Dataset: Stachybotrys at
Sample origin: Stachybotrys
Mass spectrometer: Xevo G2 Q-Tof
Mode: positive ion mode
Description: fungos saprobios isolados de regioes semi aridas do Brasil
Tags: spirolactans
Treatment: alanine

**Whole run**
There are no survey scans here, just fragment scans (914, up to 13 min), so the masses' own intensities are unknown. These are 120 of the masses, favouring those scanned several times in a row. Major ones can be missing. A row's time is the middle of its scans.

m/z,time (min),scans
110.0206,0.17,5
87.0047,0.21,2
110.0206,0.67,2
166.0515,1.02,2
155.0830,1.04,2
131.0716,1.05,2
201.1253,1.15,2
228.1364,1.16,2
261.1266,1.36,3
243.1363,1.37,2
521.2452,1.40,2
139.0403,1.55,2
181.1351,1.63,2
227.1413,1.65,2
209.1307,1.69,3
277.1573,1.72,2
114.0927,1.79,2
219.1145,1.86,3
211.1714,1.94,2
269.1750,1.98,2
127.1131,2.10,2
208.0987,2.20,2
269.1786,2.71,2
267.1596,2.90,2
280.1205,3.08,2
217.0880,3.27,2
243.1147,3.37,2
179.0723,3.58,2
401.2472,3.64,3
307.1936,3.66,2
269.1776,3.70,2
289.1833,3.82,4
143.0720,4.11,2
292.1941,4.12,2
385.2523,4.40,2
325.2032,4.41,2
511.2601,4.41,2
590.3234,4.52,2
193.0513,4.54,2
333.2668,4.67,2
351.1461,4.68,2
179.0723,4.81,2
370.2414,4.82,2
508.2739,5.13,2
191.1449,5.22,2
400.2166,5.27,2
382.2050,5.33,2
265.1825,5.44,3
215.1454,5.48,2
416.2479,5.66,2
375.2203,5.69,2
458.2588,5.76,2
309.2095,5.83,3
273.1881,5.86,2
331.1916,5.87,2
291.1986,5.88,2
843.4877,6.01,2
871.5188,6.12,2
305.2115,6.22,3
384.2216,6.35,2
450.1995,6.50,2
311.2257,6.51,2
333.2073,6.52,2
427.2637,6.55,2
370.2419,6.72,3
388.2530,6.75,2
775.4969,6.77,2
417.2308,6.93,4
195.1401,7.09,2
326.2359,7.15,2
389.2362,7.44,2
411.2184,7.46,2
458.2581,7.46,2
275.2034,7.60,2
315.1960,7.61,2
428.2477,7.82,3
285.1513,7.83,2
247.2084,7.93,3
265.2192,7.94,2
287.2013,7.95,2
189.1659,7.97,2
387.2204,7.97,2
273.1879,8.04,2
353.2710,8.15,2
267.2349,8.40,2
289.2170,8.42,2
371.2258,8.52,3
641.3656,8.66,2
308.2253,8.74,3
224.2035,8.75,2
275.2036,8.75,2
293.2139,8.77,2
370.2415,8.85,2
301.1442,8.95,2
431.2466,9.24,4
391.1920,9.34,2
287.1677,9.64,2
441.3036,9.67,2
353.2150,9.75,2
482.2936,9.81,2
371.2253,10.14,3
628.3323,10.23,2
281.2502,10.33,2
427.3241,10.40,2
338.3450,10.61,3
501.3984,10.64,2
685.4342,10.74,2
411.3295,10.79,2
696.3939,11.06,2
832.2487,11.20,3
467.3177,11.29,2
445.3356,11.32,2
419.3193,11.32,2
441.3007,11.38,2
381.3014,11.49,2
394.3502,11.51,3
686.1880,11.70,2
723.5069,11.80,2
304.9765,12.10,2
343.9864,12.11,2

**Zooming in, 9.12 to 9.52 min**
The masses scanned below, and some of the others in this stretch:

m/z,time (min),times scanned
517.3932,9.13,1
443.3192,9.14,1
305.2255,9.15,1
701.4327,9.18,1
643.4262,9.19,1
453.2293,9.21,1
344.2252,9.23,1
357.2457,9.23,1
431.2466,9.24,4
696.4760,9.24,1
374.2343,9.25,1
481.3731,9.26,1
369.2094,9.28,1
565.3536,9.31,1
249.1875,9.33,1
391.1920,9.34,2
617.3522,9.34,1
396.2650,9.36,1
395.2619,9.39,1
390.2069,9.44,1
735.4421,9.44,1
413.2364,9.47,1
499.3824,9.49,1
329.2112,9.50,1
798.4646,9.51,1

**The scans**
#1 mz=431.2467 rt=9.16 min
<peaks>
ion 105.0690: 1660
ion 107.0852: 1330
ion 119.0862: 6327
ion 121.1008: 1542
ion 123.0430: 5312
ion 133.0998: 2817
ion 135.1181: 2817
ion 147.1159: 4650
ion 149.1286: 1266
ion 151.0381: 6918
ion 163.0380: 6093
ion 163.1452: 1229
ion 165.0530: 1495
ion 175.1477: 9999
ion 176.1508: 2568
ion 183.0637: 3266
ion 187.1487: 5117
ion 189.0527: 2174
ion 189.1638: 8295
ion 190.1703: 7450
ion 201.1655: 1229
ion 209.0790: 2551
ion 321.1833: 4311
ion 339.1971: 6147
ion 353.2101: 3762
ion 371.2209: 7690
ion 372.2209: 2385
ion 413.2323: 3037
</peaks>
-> C25H35O6+; most likely C25H34O6 as [M+H]+. No structure assigned. Estimated probability 0.79.
Peak assignments:
- 413.2323: C25H33O5+
- 371.2209: C23H31O4+
- 353.2101: C23H29O3+
- 339.1971: C22H27O3+
- 321.1833: C22H25O2+
- 209.0790: C11H13O4+
- 190.1703: C14H22+•
- 189.1638: C14H21+
- 187.1487: C14H19+
- 183.0637: C9H11O4+
- 175.1477: C13H19+
- 163.0380: C9H7O3+
- 151.0381: C8H7O3+
- 147.1159: C11H15+
- 133.0998: C10H13+
- 123.0430: C7H7O2+
- 121.1008: C9H13+
- 119.0862: C9H11+
- 107.0852: C8H11+
- 105.0690: C8H9+

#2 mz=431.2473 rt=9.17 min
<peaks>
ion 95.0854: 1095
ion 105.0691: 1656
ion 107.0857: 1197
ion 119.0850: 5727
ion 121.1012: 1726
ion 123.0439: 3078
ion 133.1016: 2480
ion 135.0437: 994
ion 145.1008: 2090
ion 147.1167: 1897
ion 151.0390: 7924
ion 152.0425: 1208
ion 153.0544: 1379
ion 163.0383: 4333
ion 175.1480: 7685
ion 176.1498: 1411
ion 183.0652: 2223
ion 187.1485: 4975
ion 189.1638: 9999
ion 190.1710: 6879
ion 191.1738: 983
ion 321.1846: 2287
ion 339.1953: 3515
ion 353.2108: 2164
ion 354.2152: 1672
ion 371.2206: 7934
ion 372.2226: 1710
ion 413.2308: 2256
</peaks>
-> C25H35O6+; most likely C25H34O6 as [M+H]+. No structure assigned. Estimated probability 0.79.
Peak assignments:
- 413.2308: C25H33O5+
- 371.2206: C23H31O4+
- 353.2108: C23H29O3+
- 339.1953: C22H27O3+
- 321.1846: C22H25O2+
- 190.1710: C14H22+•
- 189.1638: C14H21+
- 187.1485: C14H19+
- 183.0652: C9H11O4+
- 175.1480: C13H19+
- 163.0383: C9H7O3+
- 153.0544: C8H9O3+
- 151.0390: C8H7O3+
- 147.1167: C11H15+
- 145.1008: C11H13+
- 135.0437: C8H7O2+
- 133.1016: C10H13+
- 123.0439: C7H7O2+
- 121.1012: C9H13+
- 119.0850: C9H11+
- 107.0857: C8H11+
- 105.0691: C8H9+
- 95.0854: C7H11+

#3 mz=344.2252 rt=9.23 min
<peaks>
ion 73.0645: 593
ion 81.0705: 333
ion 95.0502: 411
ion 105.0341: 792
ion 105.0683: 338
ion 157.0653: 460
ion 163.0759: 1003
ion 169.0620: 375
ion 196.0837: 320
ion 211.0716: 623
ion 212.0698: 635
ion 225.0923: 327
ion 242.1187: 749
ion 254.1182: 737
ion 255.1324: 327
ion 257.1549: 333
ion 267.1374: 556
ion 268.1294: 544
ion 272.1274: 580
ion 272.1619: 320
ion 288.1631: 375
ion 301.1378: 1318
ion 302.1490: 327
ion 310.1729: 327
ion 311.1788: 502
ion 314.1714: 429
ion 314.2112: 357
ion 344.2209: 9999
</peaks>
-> Ion formula probably C21H30NO3+.

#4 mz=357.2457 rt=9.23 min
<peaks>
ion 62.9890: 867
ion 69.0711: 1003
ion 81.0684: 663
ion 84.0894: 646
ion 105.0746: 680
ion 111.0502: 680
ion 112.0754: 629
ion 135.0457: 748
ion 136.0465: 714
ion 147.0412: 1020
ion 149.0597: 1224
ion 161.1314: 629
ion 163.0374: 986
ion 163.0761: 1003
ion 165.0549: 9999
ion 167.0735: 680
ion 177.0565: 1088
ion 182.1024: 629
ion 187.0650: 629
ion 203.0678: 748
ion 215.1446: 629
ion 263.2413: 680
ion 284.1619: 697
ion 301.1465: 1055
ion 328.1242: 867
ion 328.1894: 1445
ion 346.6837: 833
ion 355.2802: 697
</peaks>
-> [M+H]+ of C23H32O3; a weak lead is CC(C)=CCCC(C)=CCCC(C)=CCc1c(O)cc(C)c(C=O)c1O or something close to it. Estimated probability 0.55.
Peak assignments:
- 165.0549: C9H9O3+
- 163.0761: C10H11O2+
- 161.1314: C12H17+
- 149.0597: C9H9O2+

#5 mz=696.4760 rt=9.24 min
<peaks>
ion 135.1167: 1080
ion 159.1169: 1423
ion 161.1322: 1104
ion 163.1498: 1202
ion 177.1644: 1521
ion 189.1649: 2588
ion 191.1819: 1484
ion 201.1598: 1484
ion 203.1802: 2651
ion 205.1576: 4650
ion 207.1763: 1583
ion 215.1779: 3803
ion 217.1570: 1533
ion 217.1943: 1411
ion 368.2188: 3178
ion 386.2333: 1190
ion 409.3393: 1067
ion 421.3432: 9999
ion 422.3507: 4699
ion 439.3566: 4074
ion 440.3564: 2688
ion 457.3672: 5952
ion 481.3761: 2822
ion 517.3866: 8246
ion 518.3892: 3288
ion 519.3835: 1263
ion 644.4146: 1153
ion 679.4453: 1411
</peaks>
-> Ion formula probably C38H66NO10+. Estimated probability 0.60.
Peak assignments:
- 644.4146: C37H58NO8+
- 519.3835: C35H51O3+
- 517.3866: C32H53O5+
- 481.3761: C28H51NO5+•
- 457.3672: C30H49O3+
- 439.3566: C30H47O2+
- 422.3507: C30H46O+•
- 217.1943: C16H25+
- 217.1570: C15H21O+
- 215.1779: C16H23+
- 205.1576: C14H21O+
- 203.1802: C15H23+
- 177.1644: C13H21+
- 161.1322: C12H17+
- 159.1169: C12H15+
- 135.1167: C10H15+

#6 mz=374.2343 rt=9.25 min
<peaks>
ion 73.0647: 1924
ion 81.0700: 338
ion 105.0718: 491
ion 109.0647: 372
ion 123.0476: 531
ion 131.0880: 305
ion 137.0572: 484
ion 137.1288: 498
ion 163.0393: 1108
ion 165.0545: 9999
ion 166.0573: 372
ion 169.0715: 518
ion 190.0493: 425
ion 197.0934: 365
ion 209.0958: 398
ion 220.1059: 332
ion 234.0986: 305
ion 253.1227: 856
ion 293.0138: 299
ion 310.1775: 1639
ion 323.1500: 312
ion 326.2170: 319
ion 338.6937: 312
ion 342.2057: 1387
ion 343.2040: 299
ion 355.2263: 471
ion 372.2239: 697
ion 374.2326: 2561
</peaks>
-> Ion formula probably C22H32NO4+. Estimated probability 0.83.
Peak assignments:
- 374.2326: C22H32NO4+ (precursor)
- 342.2057: C21H28NO3+
- 310.1775: C20H24NO2+
- 190.0493: C10H8NO3+
- 165.0545: C9H9O3+
- 163.0393: C9H7O3+
- 73.0647: C4H9O+

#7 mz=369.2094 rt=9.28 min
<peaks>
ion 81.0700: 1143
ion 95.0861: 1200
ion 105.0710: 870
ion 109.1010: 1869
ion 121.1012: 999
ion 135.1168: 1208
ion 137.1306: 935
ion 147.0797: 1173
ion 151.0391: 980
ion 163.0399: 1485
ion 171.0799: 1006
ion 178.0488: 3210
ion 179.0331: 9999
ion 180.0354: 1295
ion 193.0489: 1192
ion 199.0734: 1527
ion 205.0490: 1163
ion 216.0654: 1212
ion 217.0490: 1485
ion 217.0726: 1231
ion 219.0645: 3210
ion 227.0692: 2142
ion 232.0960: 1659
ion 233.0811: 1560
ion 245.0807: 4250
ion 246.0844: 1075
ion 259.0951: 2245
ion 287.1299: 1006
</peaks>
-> Ion formula C23H29O4+; adduct and structure open. Estimated probability 0.94.
Peak assignments:
- 259.0951: C15H15O4+
- 245.0807: C14H13O4+
- 233.0811: C13H13O4+
- 227.0692: C14H11O3+
- 219.0645: C12H11O4+
- 217.0490: C12H9O4+
- 205.0490: C11H9O4+
- 193.0489: C10H9O4+
- 179.0331: C9H7O4+
- 171.0799: C12H11O+
- 151.0391: C8H7O3+
- 147.0797: C10H11O+
- 135.1168: C10H15+
- 121.1012: C9H13+
- 109.1010: C8H13+
- 95.0861: C7H11+
- 81.0700: C6H9+

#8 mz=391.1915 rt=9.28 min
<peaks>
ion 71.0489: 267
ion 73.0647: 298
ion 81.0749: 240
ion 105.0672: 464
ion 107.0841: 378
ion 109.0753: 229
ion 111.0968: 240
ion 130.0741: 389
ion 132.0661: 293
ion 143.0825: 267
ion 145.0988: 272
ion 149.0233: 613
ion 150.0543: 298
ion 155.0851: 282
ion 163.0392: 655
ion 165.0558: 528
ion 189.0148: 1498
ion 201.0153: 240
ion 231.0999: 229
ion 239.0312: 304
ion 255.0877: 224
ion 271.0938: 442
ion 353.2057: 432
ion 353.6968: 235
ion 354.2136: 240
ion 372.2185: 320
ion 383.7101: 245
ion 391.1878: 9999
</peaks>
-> Ion formula C23H28NaO4+; adduct and structure open. This ion alone may not settle the call. Estimated probability 0.93.
Peak assignments:
- 391.1878: C23H28NaO4+ (precursor)
- 271.0938: C14H16NaO4+
- 239.0312: C12H8NaO4+
- 201.0153: C9H6NaO4+
- 189.0148: C8H6NaO4+
- 163.0392: C9H7O3+
- 155.0851: C12H11+
- 149.0233: C8H5O3+
- 73.0647: C4H9O+
- 71.0489: C4H7O+

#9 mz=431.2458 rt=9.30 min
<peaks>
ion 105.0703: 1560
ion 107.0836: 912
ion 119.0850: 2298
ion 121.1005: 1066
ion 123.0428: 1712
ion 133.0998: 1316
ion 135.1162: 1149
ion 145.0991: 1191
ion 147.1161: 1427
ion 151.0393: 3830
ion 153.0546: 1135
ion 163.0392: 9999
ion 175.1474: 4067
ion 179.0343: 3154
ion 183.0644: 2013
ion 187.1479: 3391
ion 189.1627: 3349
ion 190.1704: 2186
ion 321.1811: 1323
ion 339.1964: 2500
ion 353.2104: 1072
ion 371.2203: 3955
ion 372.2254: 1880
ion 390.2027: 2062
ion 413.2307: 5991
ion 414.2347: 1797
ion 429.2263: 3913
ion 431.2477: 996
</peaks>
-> C25H35O6+; most likely C25H34O6 as [M+H]+. No structure assigned. Estimated probability 0.85.
Peak assignments:
- 413.2307: C25H33O5+
- 390.2027: C22H30O6+•
- 371.2203: C23H31O4+
- 353.2104: C23H29O3+
- 339.1964: C22H27O3+
- 190.1704: C14H22+•
- 189.1627: C14H21+
- 187.1479: C14H19+
- 183.0644: C9H11O4+
- 179.0343: C9H7O4+
- 175.1474: C13H19+
- 163.0392: C9H7O3+
- 153.0546: C8H9O3+
- 151.0393: C8H7O3+
- 147.1161: C11H15+
- 135.1162: C10H15+
- 133.0998: C10H13+
- 123.0428: C7H7O2+
- 121.1005: C9H13+
- 119.0850: C9H11+
- 105.0703: C8H9+

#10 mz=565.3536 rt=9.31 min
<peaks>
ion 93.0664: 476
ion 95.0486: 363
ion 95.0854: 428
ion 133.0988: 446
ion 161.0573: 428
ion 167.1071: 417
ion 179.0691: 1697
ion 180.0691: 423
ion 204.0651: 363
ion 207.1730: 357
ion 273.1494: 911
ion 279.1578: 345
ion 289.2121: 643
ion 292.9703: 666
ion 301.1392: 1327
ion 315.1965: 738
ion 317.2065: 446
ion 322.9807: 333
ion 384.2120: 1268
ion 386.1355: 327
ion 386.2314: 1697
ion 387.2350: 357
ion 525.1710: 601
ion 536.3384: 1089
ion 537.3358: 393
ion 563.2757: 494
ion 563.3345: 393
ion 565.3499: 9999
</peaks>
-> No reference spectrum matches. Formula: undetermined. Fragments with one fitting formula: 95.0854 C7H11+.

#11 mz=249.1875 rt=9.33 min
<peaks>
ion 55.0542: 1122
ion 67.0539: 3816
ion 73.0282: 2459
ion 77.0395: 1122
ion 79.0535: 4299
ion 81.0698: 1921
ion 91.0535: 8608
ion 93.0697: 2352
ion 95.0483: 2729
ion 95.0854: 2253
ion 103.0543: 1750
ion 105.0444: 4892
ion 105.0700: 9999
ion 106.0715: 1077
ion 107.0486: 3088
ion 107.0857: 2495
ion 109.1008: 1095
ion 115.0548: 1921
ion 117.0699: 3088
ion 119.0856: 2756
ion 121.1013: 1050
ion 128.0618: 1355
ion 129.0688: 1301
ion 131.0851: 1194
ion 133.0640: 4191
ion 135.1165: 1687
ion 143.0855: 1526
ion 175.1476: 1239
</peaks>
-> Tentatively the lipid FA 14:4 ethyl ester (C16H24O2, [M+H]+). Estimated probability 0.51.
Peak assignments:
- 175.1476: C13H19+
- 135.1165: C10H15+
- 133.0640: C9H9O+
- 131.0851: C10H11+
- 129.0688: C10H9+
- 128.0618: C10H8+•
- 121.1013: C9H13+
- 119.0856: C9H11+
- 117.0699: C9H9+
- 115.0548: C9H7+
- 109.1008: C8H13+
- 107.0857: C8H11+
- 107.0486: C7H7O+
- 105.0700: C8H9+
- 103.0543: C8H7+
- 95.0854: C7H11+
- 95.0483: C6H7O+
- 93.0697: C7H9+
- 91.0535: C7H7+
- 81.0698: C6H9+
- 79.0535: C6H7+
- 77.0395: C6H5+
- 73.0282: C3H5O2+
- 67.0539: C5H7+
- 55.0542: C4H7+

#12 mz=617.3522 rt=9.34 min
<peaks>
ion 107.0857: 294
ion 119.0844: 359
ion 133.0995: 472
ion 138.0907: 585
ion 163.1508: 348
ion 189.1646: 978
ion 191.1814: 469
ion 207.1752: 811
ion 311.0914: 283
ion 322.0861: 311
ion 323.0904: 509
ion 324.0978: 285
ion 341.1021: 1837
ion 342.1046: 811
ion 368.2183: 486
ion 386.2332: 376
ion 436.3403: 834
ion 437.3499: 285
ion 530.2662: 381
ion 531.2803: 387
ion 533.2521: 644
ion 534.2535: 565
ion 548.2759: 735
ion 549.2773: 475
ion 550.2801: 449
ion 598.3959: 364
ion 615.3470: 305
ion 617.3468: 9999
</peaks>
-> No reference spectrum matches. Formula: undetermined. Fragments with one fitting formula: 107.0857 C8H11+.

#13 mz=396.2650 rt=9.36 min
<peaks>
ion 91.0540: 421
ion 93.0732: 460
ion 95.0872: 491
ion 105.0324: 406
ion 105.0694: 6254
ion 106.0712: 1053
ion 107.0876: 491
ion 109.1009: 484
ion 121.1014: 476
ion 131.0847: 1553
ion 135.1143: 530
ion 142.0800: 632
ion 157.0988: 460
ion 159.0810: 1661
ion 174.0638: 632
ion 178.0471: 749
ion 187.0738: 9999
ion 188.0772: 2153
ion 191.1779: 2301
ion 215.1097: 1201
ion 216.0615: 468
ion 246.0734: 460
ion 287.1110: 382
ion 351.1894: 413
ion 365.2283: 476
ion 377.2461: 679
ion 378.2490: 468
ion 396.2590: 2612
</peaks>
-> Ion formula probably C26H35O3+. The selected precursor is its M+1 isotope peak. Estimated probability 0.77.

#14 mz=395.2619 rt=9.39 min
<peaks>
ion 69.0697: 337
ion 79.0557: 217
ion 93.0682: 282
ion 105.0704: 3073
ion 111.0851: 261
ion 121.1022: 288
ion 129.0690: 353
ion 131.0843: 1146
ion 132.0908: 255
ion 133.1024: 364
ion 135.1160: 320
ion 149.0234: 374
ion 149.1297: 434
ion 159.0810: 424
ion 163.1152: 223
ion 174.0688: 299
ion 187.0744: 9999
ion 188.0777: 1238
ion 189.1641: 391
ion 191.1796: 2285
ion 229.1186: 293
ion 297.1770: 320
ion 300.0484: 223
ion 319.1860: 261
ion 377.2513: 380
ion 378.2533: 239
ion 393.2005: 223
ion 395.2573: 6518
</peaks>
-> Ion formula probably C26H35O3+. Estimated probability 0.84.
Peak assignments:
- 395.2573: C26H35O3+ (precursor)
- 191.1796: C14H23+
- 187.0744: C12H11O2+
- 159.0810: C11H11O+
- 131.0843: C10H11+
- 105.0704: C8H9+

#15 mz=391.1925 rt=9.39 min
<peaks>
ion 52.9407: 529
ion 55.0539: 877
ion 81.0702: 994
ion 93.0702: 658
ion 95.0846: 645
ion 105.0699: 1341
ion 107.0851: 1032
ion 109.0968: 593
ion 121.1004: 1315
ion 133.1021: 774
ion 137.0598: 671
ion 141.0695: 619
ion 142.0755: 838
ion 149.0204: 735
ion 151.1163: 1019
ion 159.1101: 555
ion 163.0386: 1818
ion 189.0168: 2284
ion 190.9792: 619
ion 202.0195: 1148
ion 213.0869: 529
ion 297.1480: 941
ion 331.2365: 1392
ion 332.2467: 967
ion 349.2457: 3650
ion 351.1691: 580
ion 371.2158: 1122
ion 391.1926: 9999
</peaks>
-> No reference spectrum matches. Formula: undetermined. Fragments with one fitting formula: 141.0695 C11H9+, 121.1004 C9H13+, 107.0851 C8H11+, 105.0699 C8H9+, 93.0702 C7H9+, 81.0702 C6H9+, 55.0539 C4H7+.

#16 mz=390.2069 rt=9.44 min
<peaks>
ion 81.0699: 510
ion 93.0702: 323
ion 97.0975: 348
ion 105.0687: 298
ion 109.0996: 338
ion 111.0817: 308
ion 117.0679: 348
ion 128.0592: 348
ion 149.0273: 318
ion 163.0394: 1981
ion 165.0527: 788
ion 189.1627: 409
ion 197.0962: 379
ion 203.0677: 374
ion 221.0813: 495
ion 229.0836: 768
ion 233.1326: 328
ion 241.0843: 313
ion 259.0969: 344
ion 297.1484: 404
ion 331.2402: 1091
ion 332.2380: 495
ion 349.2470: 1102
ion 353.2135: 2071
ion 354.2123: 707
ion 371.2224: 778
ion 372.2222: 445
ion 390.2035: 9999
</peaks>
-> C23H29NNaO3+; most likely C23H29NO3 as [M+Na]+. No structure assigned. This ion alone may not settle the call. Estimated probability 0.86.
Peak assignments:
- 390.2035: C23H29NNaO3+ (precursor)
- 297.1484: C19H21O3+
- 259.0969: C16H14NNaO+•
- 233.1326: C18H17+
- 229.0836: C12H14NaO3+
- 221.0813: C13H12NNaO+•
- 203.0677: C10H12NaO3+
- 197.0962: C14H13O+
- 189.1627: C14H21+
- 165.0527: C7H10NaO3+
- 163.0394: C9H7O3+
- 105.0687: C8H9+
- 93.0702: C7H9+
- 81.0699: C6H9+

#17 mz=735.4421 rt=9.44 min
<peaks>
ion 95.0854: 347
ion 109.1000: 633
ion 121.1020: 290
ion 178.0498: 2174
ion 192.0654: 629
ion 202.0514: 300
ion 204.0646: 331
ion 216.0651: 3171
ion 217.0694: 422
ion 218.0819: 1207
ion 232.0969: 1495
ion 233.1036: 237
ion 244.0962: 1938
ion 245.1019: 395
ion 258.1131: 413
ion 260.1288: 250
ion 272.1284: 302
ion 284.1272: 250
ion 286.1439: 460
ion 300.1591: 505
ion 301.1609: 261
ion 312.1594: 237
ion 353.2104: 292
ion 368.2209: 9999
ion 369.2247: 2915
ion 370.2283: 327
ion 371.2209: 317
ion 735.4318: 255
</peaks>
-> Comes out with scan 16, and together they fit one molecule, C23H29NO3, as [M+Na]+ there and [2M+H]+ here. That would make the ion C46H59N2O6+.
Peak assignments:
- 735.4318: C46H59N2O6+ (precursor)
- 368.2209: C23H30NO3+
- 300.1591: C18H22NO3+
- 286.1439: C17H20NO3+
- 258.1131: C15H16NO3+
- 244.0962: C14H14NO3+
- 232.0969: C13H14NO3+
- 218.0819: C12H12NO3+
- 216.0651: C12H10NO3+
- 192.0654: C10H10NO3+
- 178.0498: C9H8NO3+
- 109.1000: C8H13+

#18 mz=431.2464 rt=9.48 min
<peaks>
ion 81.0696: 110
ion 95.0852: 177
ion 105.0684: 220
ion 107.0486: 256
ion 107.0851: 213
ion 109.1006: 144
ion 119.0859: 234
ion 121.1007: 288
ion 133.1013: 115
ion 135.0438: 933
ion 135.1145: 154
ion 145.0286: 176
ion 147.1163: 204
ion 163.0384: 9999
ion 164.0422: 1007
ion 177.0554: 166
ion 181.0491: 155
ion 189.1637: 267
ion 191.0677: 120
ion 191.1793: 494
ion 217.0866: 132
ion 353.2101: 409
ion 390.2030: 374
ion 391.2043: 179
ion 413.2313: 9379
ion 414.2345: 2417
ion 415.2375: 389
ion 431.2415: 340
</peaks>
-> Likely Stachybotrysin B, CC(=O)OC1CCC2(C)C(CCC(C)C23Cc2c(O)cc(CO)c(C=O)c2O3)C1(C)C or a close isomer (C25H34O6, [M+H]+). Estimated probability 0.74.
Peak assignments:
- 431.2415: C25H35O6+ (precursor)
- 413.2313: C25H33O5+
- 353.2101: C23H29O3+
- 191.1793: C14H23+
- 163.0384: C9H7O3+
- 135.0438: C8H7O2+
Chance of each structure for C25H34O6 [M+H]+:
- Stachybotrysin B, CC(=O)OC1CCC2(C)C(CCC(C)C23Cc2c(O)cc(CO)c(C=O)c2O3)C1(C)C: 25%
- Myrothecisin C, CC(=O)OC1CC=C2C(CCC(C)C2(C)Cc2c(O)cc(CO)c(C=O)c2O)C1(C)C: 6%
- Hongoquercin B, CC(=O)OC1CCC2(C)C3Cc4c(cc(C)c(C(=O)O)c4O)OC3(C)CCC2C1(C)C: 4%
- CC(=O)OC1CCC2(C)C(CCC(C)C23Cc2c(cc(CO)c(C=O)c2O)O3)C1(C)C (in silico): 3%
- other: 62%

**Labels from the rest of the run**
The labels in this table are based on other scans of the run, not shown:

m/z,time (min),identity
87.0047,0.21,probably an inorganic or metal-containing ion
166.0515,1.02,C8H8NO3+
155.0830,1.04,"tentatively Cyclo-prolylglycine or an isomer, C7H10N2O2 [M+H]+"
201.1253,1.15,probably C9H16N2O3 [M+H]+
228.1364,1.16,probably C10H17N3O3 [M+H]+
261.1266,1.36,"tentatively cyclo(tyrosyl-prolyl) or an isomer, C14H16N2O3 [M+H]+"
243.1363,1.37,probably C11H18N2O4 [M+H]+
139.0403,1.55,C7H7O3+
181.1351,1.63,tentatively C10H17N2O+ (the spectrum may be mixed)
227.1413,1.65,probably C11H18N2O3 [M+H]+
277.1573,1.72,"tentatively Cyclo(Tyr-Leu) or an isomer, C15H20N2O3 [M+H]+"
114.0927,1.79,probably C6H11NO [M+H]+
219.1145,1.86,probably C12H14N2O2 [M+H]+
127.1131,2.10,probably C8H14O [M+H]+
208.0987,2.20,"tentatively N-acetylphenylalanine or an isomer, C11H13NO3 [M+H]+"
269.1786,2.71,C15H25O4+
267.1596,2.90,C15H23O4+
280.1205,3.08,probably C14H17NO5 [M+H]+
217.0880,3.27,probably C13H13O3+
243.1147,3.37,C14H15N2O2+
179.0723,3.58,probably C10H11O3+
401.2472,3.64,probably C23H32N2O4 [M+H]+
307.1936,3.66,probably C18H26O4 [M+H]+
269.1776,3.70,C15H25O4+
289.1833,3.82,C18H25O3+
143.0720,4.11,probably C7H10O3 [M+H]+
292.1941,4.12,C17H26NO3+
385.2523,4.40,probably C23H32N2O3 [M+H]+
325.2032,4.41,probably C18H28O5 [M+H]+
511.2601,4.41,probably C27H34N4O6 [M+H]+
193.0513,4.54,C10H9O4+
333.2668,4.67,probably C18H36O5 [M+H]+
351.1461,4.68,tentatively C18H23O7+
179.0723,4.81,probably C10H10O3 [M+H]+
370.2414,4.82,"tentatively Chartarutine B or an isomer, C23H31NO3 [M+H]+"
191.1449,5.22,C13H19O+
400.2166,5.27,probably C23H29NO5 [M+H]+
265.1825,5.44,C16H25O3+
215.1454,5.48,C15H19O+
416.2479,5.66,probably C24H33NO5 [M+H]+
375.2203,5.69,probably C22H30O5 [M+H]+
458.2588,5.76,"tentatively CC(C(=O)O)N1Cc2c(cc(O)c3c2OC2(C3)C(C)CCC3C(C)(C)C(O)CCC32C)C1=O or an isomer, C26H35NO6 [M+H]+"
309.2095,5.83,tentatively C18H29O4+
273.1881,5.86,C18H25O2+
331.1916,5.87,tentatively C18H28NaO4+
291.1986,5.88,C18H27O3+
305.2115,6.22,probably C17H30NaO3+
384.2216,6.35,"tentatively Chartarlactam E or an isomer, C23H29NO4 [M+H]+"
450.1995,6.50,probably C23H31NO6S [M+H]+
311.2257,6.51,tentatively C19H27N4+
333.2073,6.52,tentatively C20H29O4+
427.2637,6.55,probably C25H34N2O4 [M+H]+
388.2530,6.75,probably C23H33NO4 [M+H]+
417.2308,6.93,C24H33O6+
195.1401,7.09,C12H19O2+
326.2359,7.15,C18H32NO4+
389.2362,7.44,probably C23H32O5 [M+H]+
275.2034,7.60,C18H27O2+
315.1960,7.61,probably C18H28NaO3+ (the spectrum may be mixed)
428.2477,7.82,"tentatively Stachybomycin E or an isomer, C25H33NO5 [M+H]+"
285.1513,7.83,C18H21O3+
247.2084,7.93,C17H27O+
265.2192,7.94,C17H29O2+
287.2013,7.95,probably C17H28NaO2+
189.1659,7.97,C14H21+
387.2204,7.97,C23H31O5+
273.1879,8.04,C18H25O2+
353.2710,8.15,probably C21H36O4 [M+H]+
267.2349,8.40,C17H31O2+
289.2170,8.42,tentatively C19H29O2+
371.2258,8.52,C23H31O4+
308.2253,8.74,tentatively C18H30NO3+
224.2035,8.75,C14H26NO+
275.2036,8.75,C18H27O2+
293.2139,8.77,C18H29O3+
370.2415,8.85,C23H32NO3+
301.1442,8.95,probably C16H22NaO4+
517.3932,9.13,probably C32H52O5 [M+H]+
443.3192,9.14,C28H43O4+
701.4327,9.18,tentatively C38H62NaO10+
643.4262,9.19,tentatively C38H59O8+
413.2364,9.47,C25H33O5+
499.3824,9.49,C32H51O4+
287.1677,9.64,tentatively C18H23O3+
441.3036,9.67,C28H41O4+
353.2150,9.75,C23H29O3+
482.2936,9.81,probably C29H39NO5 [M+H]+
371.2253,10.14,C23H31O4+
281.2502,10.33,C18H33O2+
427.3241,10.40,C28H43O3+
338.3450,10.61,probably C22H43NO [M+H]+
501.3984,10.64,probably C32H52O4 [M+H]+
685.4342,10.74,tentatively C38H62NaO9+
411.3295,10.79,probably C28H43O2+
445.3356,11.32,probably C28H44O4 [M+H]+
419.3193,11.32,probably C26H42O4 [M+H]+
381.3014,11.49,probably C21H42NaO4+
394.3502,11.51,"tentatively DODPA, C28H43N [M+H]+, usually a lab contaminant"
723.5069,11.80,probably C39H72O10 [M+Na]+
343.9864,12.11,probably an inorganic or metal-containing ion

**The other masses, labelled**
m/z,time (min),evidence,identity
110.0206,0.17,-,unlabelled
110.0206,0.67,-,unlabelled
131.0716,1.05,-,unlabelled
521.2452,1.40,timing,probably [2M+H]+ of the molecule that gives 261.1266 (tentatively cyclo(tyrosyl-prolyl) or an isomer)
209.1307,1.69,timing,probably [M+H-H2O]+ of the molecule that gives 227.1413 (C11H18N2O3)
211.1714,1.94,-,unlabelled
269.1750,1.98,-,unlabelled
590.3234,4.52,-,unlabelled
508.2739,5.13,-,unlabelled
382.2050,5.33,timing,probably [M+H-H2O]+ of the molecule that gives 400.2166 (C23H29NO5)
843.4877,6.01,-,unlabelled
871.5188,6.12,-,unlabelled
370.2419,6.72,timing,probably [M+H-H2O]+ of the molecule that gives 388.2530 (C23H33NO4)
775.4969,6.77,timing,probably [2M+H]+ of the molecule that gives 388.2530 (C23H33NO4)
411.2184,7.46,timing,probably [M+Na]+ of the molecule that gives 389.2362 (C23H32O5)
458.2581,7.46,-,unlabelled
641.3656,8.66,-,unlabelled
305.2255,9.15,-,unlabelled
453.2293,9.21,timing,probably [M+Na]+ of the molecule that gives 431.2466 (likely Stachybotrysin B or an isomer)
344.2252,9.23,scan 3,tentatively C21H30NO3+
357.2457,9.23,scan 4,"tentatively CC(C)=CCCC(C)=CCCC(C)=CCc1c(O)cc(C)c(C=O)c1O or an isomer, C23H32O3 [M+H]+"
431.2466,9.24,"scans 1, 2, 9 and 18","likely Stachybotrysin B or an isomer, C25H34O6 [M+H]+"
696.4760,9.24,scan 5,tentatively C38H66NO10+
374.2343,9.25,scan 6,tentatively C22H32NO4+
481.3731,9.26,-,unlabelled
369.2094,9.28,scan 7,C23H29O4+
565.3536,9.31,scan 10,unlabelled
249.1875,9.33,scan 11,"tentatively FA 14:4 ethyl ester, C16H24O2 [M+H]+"
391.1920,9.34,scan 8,probably C23H28NaO4+
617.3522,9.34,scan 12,unlabelled
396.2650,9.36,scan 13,perhaps an isotope peak of C26H35O3+
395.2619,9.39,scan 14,tentatively C26H35O3+
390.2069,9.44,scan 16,probably C23H29NO3 [M+Na]+
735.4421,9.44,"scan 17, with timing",probably [2M+H]+ of the molecule that gives 390.2069 (C23H29NO3)
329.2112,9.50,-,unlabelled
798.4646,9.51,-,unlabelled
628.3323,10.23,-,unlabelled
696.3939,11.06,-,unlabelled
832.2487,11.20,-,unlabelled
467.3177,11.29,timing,probably [M+Na]+ of the molecule that gives 445.3356 (C28H44O4)
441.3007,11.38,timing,probably [M+Na]+ of the molecule that gives 419.3193 (C26H42O4)
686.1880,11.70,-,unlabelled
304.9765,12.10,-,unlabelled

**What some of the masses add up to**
- At 1.36 min, 2 masses probably come from one molecule, tentatively cyclo(tyrosyl-prolyl) or an isomer (C14H16N2O3): 261.1266 [M+H]+ and 521.2452 [2M+H]+.
- At 1.65 min, 2 masses probably come from one molecule, C11H18N2O3: 227.1413 [M+H]+ and 209.1307 [M+H-H2O]+.
- At 5.27 min, 2 masses probably come from one molecule, C23H29NO5: 400.2166 [M+H]+ and 382.2050 [M+H-H2O]+.
- At 6.75 min, 3 masses probably come from one molecule, C23H33NO4: 388.2530 [M+H]+, 370.2419 [M+H-H2O]+ and 775.4969 [2M+H]+.
- At 7.44 min, 2 masses probably come from one molecule, C23H32O5: 389.2362 [M+H]+ and 411.2184 [M+Na]+.
- At 9.24 min, 2 masses probably come from one molecule, likely Stachybotrysin B or an isomer (C25H34O6): 431.2466 [M+H]+ and 453.2293 [M+Na]+.
- At 9.44 min, 2 masses probably come from one molecule, C23H29NO3: 390.2069 [M+Na]+ and 735.4421 [2M+H]+.
- At 11.32 min, 2 masses probably come from one molecule, C28H44O4: 445.3356 [M+H]+ and 467.3177 [M+Na]+.
- At 11.32 min, 2 masses probably come from one molecule, C26H42O4: 419.3193 [M+H]+ and 441.3007 [M+Na]+.